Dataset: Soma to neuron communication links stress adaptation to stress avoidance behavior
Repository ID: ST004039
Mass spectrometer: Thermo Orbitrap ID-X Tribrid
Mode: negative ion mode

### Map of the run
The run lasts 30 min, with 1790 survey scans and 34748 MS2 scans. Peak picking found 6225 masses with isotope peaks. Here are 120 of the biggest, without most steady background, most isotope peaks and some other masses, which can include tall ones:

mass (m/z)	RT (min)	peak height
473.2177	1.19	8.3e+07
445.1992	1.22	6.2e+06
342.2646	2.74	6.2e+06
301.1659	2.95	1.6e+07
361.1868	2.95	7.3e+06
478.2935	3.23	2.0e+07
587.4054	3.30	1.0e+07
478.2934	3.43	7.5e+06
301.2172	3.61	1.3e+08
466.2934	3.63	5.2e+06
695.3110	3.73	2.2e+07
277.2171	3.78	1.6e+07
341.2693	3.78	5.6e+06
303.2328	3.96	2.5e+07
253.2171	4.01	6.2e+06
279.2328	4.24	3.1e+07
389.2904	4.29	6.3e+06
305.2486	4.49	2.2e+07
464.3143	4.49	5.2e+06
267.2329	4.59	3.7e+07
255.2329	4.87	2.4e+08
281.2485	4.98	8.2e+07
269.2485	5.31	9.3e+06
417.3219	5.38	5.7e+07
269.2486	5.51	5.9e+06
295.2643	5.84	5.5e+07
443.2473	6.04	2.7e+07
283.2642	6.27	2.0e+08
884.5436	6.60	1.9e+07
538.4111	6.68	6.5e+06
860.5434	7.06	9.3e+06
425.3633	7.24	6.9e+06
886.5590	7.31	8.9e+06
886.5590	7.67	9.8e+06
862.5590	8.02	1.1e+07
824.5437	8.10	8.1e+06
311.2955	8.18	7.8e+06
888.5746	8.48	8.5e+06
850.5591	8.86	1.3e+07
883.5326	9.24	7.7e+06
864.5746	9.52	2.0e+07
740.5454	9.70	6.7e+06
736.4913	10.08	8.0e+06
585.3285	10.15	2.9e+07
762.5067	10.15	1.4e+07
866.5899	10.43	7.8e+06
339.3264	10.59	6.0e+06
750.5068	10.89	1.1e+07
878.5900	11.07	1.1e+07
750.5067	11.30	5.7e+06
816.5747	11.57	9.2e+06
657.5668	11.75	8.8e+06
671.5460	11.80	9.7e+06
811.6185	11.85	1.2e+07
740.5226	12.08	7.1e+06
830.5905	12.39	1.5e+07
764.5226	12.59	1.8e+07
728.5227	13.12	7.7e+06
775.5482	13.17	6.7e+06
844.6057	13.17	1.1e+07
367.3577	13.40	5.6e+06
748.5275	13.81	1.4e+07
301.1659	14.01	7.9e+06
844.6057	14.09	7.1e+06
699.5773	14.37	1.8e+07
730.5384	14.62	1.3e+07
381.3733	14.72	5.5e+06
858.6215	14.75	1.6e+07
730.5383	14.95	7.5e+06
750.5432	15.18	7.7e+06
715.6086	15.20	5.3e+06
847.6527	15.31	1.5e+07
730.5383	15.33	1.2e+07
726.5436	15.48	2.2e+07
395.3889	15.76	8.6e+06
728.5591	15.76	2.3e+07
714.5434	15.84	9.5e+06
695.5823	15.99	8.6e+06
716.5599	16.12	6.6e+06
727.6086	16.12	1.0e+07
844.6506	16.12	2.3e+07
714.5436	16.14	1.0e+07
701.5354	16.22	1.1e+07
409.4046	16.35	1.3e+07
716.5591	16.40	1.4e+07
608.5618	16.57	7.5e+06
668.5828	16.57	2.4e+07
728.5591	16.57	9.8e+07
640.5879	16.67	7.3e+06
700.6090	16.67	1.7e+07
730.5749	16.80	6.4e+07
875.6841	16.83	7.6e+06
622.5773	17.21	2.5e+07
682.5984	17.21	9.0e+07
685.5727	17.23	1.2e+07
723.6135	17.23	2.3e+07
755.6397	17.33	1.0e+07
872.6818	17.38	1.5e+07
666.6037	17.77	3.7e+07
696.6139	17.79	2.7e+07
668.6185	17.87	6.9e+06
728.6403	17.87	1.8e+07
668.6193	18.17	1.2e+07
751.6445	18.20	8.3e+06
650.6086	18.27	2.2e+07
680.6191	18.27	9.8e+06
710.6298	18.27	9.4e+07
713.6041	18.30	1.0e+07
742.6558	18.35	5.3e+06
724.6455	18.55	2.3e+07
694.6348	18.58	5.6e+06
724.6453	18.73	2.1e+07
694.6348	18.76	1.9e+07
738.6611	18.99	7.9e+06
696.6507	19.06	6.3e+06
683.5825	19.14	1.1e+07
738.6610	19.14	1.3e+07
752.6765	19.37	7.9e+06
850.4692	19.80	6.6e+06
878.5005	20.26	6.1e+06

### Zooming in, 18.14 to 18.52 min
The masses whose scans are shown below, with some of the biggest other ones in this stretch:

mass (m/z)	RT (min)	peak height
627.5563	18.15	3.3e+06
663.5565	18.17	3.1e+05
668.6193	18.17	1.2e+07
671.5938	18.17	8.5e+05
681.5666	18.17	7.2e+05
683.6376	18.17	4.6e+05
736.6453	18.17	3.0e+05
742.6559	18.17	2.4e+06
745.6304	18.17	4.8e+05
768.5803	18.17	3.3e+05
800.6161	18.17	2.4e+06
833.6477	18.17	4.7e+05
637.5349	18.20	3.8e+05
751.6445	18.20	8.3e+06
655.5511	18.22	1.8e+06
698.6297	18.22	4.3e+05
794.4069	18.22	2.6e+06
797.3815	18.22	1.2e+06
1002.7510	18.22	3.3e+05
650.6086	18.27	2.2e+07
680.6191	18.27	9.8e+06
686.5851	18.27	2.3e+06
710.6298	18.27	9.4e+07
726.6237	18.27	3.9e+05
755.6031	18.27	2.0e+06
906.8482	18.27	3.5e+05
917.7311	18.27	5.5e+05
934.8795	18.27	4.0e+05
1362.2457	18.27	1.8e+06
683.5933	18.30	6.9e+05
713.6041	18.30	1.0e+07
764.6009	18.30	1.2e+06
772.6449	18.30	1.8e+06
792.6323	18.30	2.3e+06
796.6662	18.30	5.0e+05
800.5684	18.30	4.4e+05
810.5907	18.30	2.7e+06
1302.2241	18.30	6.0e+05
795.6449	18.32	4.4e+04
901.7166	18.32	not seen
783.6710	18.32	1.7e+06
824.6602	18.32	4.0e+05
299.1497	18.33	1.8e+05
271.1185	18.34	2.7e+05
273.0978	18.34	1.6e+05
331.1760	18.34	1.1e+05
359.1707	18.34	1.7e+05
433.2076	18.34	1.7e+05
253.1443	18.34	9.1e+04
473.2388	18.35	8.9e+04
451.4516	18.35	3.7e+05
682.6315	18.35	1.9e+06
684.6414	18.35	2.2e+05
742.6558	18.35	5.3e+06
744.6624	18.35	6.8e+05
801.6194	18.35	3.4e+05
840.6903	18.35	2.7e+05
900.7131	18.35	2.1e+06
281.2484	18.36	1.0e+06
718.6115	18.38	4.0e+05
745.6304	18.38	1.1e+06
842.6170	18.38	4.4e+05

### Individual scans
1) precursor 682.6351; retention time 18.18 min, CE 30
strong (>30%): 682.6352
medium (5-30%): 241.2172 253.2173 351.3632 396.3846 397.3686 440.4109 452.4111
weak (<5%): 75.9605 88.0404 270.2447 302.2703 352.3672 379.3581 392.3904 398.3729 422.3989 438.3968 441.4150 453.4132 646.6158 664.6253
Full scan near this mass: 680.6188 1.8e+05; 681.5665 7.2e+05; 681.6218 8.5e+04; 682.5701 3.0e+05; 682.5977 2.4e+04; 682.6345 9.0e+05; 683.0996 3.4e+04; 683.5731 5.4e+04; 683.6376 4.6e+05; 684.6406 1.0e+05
Composition C42H84NO5-; not identified further. Estimated probability 1.00.
Peak assignments: 88.0404 C3H6NO2-; 241.2172 C15H29O2-; 253.2173 C16H29O2-; 270.2447 C16H32NO2-; 302.2703 C17H36NO3-; 351.3632 C24H47O-; 379.3581 C25H47O2-; 392.3904 C26H50NO-; 396.3846 C25H50NO2-; 397.3686 C25H49O3-; 440.4109 C27H54NO3-; 452.4111 C28H54NO3-; 646.6158 C42H80NO3- loss of 2 H2O; 664.6253 C42H82NO4- loss of H2O; 682.6352 precursor

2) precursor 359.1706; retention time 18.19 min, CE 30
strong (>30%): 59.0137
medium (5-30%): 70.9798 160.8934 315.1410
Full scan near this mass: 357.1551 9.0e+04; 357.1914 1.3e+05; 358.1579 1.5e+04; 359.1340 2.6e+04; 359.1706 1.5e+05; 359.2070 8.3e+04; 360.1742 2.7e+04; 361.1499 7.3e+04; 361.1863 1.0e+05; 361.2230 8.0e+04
Ion formula probably C17H27O8-. Estimated probability 0.89.
Peak assignments: 59.0137 C2H3O2-

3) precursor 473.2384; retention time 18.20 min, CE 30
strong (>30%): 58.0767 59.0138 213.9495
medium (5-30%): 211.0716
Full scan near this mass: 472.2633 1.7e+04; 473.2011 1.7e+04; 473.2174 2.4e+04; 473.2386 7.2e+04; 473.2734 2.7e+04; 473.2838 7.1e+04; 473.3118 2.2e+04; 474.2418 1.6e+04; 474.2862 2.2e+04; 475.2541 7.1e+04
Ion formula probably C23H37O10-. Estimated probability 0.54. The spectrum may be mixed.
Peak assignments: 59.0138 C2H3O2-

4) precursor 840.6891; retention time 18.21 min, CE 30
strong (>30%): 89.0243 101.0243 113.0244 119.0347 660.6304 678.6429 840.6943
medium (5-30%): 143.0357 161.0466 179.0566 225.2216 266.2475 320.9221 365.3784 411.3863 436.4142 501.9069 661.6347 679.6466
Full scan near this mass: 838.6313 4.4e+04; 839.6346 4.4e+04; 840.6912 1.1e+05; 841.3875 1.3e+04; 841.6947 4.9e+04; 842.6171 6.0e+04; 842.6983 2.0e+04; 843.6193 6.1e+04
C49H94NO9-; most likely C49H95NO9 as [M-H]-. No structure assigned. Estimated probability 0.96.
Peak assignments: 89.0243 C3H5O3-; 101.0243 C4H5O3-; 113.0244 C5H5O3-; 119.0347 C4H7O4-; 143.0357 C6H7O4-; 179.0566 C6H11O6-; 225.2216 C15H29O-; 365.3784 C25H49O-; 411.3863 C29H49N-•; 660.6304 C43H82NO3- loss of C6H12O6; 840.6943 precursor

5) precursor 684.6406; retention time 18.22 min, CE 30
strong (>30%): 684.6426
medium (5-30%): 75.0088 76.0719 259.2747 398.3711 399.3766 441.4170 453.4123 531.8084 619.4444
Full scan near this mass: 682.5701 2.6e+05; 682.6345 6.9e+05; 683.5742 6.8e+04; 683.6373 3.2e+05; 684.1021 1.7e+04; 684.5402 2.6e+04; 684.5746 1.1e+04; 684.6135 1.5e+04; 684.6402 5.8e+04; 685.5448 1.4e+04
Ion formula probably C42H84NO5-. The selected precursor is its M+2 isotope peak. The spectrum may be mixed.

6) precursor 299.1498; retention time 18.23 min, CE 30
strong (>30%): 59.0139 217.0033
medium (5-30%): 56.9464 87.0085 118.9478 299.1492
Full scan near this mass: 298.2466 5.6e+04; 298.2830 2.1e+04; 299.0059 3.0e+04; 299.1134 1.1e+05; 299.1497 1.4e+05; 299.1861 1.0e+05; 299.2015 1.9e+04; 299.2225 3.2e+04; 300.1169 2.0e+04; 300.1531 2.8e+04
Ion formula probably C15H23O6-. Another ion of the same compound would help confirm this. The spectrum may be mixed.

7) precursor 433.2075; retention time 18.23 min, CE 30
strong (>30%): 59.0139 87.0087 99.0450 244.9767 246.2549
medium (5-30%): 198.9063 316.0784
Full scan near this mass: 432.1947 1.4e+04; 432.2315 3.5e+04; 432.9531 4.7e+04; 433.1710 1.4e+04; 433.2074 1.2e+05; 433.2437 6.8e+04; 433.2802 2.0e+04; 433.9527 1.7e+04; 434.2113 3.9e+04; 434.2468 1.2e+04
Ion formula probably C20H33O10-. This scan alone may not settle the call. The spectrum may be mixed.

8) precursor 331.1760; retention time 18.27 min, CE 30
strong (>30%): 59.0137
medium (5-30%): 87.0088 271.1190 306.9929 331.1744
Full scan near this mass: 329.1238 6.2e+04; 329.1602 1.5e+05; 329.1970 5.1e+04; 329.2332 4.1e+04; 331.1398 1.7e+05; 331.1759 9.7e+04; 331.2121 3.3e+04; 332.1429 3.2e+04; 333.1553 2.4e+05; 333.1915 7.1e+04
Composition C16H27O7-; not identified further. Estimated probability 0.98.
Peak assignments: 59.0137 C2H3O2-; 87.0088 C3H3O3-; 271.1190 C13H19O6- loss of C3H8O; 331.1744 precursor

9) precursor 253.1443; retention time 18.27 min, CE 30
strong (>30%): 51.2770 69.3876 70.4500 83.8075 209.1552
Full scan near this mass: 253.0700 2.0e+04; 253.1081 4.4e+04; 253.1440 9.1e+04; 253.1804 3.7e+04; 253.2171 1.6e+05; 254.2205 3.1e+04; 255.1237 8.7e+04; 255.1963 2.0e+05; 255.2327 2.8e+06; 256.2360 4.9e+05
Composition C14H21O4-; not identified further. This scan alone may not settle the call. The spectrum may be mixed.

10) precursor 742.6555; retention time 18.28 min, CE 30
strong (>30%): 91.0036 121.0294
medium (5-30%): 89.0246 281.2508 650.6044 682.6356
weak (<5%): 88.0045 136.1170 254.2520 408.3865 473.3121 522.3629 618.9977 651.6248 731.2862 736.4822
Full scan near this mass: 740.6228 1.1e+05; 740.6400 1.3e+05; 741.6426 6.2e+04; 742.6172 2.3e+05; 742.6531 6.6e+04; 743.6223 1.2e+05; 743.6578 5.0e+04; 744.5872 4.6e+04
[M+CH3COO]- of Cer 42:0;O4, C42H85NO5. Estimated probability 0.94.
Peak assignments: 89.0246 C3H5O3-; 91.0036 C2H3O4-; 121.0294 C7H5O2-; 682.6356 C42H84NO5- loss of C2H4O2

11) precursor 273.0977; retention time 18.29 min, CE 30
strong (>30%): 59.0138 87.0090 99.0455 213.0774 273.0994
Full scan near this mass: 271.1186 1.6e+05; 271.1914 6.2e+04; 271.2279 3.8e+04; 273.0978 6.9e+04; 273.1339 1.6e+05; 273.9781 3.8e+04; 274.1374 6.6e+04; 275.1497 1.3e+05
Composition C12H17O7-; not identified further. Estimated probability 0.96.
Peak assignments: 59.0138 C2H3O2-; 87.0090 C3H3O3- loss of C9H14O4; 99.0455 C5H7O2- loss of C7H10O5; 213.0774 C10H13O5- loss of C2H4O2; 273.0994 precursor

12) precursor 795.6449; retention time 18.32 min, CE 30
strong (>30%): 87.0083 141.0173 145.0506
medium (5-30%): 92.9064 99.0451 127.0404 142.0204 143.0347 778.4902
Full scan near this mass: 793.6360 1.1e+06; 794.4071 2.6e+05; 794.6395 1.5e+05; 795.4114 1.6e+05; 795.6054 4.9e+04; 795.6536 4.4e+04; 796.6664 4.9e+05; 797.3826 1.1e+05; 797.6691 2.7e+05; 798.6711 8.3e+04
No confident match or formula.

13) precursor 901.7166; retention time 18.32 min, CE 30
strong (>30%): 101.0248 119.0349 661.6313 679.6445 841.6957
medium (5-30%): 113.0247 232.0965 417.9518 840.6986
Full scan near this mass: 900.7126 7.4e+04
Ion formula probably C51H98NO11-. The selected precursor is its M+1 isotope peak.

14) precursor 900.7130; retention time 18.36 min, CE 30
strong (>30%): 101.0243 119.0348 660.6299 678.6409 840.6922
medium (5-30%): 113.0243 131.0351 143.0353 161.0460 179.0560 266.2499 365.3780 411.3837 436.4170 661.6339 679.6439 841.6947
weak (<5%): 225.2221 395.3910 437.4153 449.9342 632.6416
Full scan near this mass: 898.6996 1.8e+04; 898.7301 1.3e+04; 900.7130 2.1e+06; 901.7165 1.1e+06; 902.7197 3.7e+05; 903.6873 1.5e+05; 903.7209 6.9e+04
C51H98NO11-; most likely C49H95NO9 as [M+CH3COO]-. No structure assigned. Estimated probability 0.99.
Peak assignments: 101.0243 C4H5O3-; 113.0243 C5H5O3-; 119.0348 C4H7O4-; 131.0351 C5H7O4-; 143.0353 C6H7O4-; 161.0460 C6H9O5-; 179.0560 C6H11O6-; 225.2221 C15H29O-; 365.3780 C25H49O-; 411.3837 C26H51O3-; 436.4170 C28H54NO2-; 660.6299 C43H82NO3-; 678.6409 C43H84NO4-; 840.6922 C49H94NO9- loss of C2H4O2

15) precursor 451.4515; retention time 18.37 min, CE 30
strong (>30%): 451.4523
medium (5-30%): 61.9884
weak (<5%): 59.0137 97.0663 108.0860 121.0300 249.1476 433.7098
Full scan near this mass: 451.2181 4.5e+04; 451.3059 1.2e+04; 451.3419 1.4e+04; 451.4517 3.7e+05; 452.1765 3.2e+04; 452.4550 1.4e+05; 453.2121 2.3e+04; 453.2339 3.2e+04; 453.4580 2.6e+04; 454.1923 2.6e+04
Composition C30H59O2-; not identified further.

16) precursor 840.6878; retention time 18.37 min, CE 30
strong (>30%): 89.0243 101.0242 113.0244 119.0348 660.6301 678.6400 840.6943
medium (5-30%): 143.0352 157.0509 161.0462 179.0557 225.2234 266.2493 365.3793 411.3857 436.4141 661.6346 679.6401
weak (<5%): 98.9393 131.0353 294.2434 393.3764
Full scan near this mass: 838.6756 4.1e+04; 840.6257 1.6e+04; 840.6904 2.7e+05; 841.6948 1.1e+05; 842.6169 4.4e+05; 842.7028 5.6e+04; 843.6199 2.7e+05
Comes out with scan 14, and the two masses fit one molecule, C49H95NO9, as [M+CH3COO]- there and [M-H]- here. From this scan alone: Unassigned.

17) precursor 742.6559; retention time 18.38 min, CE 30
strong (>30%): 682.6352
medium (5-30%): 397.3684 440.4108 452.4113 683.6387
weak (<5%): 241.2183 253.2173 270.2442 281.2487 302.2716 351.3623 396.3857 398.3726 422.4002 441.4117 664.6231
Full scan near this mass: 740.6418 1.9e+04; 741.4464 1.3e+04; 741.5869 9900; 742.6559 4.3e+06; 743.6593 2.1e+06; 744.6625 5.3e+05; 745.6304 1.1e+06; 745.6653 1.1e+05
[M+CH3COO]- of Cer 42:0;O4, C42H85NO5. Estimated probability 0.99.
Peak assignments: 397.3684 C25H49O3-; 440.4108 C27H54NO3-; 452.4113 C28H54NO3-; 682.6352 C42H84NO5- loss of C2H4O2

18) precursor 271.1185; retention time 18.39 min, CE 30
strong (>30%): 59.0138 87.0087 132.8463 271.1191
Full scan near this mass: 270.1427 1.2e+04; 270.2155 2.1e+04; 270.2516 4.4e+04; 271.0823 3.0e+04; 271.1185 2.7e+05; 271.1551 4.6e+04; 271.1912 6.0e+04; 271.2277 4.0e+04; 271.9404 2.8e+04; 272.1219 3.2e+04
Ion formula probably C13H19O6-. Estimated probability 0.85.
Peak assignments: 59.0138 C2H3O2-; 87.0087 C3H3O3- loss of C10H16O3; 271.1191 precursor

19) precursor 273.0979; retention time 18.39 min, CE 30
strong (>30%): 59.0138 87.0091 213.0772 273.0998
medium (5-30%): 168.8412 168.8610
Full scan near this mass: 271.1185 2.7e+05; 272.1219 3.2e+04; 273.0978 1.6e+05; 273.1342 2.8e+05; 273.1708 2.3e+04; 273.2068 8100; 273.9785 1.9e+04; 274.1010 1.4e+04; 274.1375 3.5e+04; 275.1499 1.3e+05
Ion formula probably C12H17O7-. Estimated probability 0.90. The spectrum may be mixed.
Peak assignments: 59.0138 C2H3O2-; 87.0091 C3H3O3- loss of C9H14O4; 213.0772 C10H13O5- loss of C2H4O2; 273.0998 precursor

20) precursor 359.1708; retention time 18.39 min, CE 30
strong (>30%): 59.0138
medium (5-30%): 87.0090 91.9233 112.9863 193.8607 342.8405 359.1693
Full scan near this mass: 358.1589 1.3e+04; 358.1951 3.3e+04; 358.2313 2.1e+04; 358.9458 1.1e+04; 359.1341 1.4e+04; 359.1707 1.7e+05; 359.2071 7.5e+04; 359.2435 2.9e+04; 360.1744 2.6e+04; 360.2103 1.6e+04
Ion formula probably C17H27O8-. Estimated probability 0.59.
Peak assignments: 59.0138 C2H3O2-; 87.0090 C3H3O3-; 359.1693 precursor

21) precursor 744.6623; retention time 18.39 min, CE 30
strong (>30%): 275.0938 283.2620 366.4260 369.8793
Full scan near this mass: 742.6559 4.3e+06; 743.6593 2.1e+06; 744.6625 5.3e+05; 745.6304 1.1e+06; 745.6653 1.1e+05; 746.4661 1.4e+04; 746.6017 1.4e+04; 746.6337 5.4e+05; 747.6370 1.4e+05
Ion formula probably C44H88NO7-. The selected precursor is its M+2 isotope peak.

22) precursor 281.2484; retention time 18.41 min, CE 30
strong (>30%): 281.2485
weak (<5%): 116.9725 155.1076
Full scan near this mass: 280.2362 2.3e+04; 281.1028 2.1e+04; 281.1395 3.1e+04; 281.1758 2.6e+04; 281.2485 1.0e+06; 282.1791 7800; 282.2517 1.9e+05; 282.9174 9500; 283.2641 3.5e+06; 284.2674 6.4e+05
Ion formula probably C18H33O2-. This scan alone may not settle the call.

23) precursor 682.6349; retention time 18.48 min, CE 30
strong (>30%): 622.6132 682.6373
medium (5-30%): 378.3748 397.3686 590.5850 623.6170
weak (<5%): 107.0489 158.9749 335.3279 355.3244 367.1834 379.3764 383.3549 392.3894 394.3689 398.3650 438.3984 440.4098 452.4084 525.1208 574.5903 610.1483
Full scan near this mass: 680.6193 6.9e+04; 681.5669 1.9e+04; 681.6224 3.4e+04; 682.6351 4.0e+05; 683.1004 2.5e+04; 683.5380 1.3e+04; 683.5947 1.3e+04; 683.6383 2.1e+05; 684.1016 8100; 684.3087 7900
[M+CH3COO]- of Cer 40:0;O2, C40H81NO3. Estimated probability 0.93.
Peak assignments: 378.3748 C25H48NO-; 392.3894 C26H50NO-; 397.3686 C25H49O3-; 440.4098 C27H54NO3-; 622.6132 C40H80NO3- loss of C2H4O2; 682.6373 precursor

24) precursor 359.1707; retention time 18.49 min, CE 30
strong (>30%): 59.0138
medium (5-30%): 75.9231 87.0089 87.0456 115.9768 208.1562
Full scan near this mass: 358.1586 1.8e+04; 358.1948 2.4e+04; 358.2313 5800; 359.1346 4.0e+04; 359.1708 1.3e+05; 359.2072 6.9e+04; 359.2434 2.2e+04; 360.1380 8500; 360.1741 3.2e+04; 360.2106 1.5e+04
Composition C17H27O8-; not identified further. Estimated probability 0.97.
Peak assignments: 59.0138 C2H3O2-; 87.0089 C3H3O3-; 87.0456 C4H7O2-

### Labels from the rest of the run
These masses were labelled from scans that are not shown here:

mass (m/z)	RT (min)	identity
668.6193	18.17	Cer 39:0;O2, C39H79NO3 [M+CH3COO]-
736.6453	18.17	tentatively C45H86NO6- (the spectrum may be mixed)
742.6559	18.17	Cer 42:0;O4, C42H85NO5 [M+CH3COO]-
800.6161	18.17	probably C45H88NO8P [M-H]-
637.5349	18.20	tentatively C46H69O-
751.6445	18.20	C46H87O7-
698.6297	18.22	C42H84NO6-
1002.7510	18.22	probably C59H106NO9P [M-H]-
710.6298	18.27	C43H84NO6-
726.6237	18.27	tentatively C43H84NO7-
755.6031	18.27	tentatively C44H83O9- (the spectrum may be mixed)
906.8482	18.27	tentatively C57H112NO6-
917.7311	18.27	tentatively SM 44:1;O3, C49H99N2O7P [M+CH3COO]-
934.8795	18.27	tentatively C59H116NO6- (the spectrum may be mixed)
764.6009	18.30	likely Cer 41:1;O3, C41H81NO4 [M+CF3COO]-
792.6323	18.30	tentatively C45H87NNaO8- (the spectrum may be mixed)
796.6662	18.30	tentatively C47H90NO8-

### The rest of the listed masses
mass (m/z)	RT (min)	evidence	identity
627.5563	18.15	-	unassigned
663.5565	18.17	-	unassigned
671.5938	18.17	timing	probably [M+NO3]- of the molecule that gives 668.6193 (Cer 39:0;O2)
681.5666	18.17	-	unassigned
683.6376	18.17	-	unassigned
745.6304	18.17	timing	probably [M+NO3]- of the molecule that gives 742.6559 (Cer 42:0;O4)
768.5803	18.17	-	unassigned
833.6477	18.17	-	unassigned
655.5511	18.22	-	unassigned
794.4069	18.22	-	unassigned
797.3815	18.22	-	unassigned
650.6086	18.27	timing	probably [M-H]- of the molecule that gives 764.6009 (likely Cer 41:1;O3)
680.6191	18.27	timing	probably [M-H]- of the molecule that gives 726.6237 (tentatively C42H83NO5)
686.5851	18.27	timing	probably [M+Cl]- of the molecule that gives 764.6009 (likely Cer 41:1;O3)
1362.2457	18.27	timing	probably [2M-H]- of the molecule that gives 726.6237 (tentatively C42H83NO5)
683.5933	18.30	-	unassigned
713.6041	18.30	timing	probably [M+NO3]- of the molecule that gives 764.6009 (likely Cer 41:1;O3)
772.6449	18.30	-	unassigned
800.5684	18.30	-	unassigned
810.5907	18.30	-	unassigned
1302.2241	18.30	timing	probably [2M-H]- of the molecule that gives 764.6009 (likely Cer 41:1;O3)
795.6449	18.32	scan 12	unassigned
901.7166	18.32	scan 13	perhaps an isotope peak of C51H98NO11- (not in the survey scan, so doubtful)
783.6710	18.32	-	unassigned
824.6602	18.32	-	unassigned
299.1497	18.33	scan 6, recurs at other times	tentatively C15H23O6- (the spectrum may be mixed) (perhaps background, or a peak's tail)
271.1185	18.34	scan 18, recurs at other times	tentatively C13H19O6- (perhaps background, or a peak's tail)
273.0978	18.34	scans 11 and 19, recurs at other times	C12H17O7- (perhaps background, or a peak's tail)
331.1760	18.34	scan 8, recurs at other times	C16H27O7- (perhaps background, or a peak's tail)
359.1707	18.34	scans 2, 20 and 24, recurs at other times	tentatively C17H27O8- (perhaps background, or a peak's tail)
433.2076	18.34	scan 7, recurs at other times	tentatively C20H33O10- (the spectrum may be mixed) (perhaps background, or a peak's tail)
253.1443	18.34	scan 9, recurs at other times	probably C14H21O4- (the spectrum may be mixed) (perhaps background, or a peak's tail)
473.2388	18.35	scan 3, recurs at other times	tentatively C23H37O10- (the spectrum may be mixed) (perhaps background, or a peak's tail)
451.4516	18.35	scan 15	probably C30H59O2-
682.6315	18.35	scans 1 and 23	Cer 40:0;O2, C40H81NO3 [M+CH3COO]-
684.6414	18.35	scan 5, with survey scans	probably an isotope peak of 682.6315
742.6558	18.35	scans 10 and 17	Cer 42:0;O4, C42H85NO5 [M+CH3COO]-
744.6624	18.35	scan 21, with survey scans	probably an isotope peak of 742.6558
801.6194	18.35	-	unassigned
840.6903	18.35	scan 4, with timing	probably [M-H]- of the molecule that gives 900.7131 (C49H95NO9)
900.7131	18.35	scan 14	probably C49H95NO9 [M+CH3COO]-
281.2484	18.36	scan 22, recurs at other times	tentatively C18H33O2- (perhaps background, or a peak's tail)
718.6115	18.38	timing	probably [M+Cl]- of the molecule that gives 742.6558 (Cer 42:0;O4)
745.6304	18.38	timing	probably [M+NO3]- of the molecule that gives 742.6558 (Cer 42:0;O4)
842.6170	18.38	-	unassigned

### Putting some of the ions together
- At 18.17 min, 2 masses probably come from one molecule, Cer 39:0;O2 (C39H79NO3): 668.6193 [M+CH3COO]- and 671.5938 [M+NO3]-.
- At 18.17 min, 2 masses probably come from one molecule, Cer 42:0;O4 (C42H85NO5): 742.6559 [M+CH3COO]- and 745.6304 [M+NO3]-.
- At 18.27 min, 3 masses probably come from one molecule, C42H83NO5: 726.6237 [M+HCOO]-, 680.6191 [M-H]- and 1362.2457 [2M-H]-.
- At 18.30 min, 5 masses probably come from one molecule, likely Cer 41:1;O3 (C41H81NO4): 764.6009 [M+CF3COO]-, 650.6086 [M-H]-, 686.5851 [M+Cl]-, 713.6041 [M+NO3]- and 1302.2241 [2M-H]-.
- At 18.35 min, 3 masses probably come from one molecule, Cer 42:0;O4 (C42H85NO5): 742.6558 [M+CH3COO]-, 718.6115 [M+Cl]- and 745.6304 [M+NO3]-.
- At 18.35 min, 2 masses probably come from one molecule, C49H95NO9: 900.7131 [M+CH3COO]- and 840.6903 [M-H]-.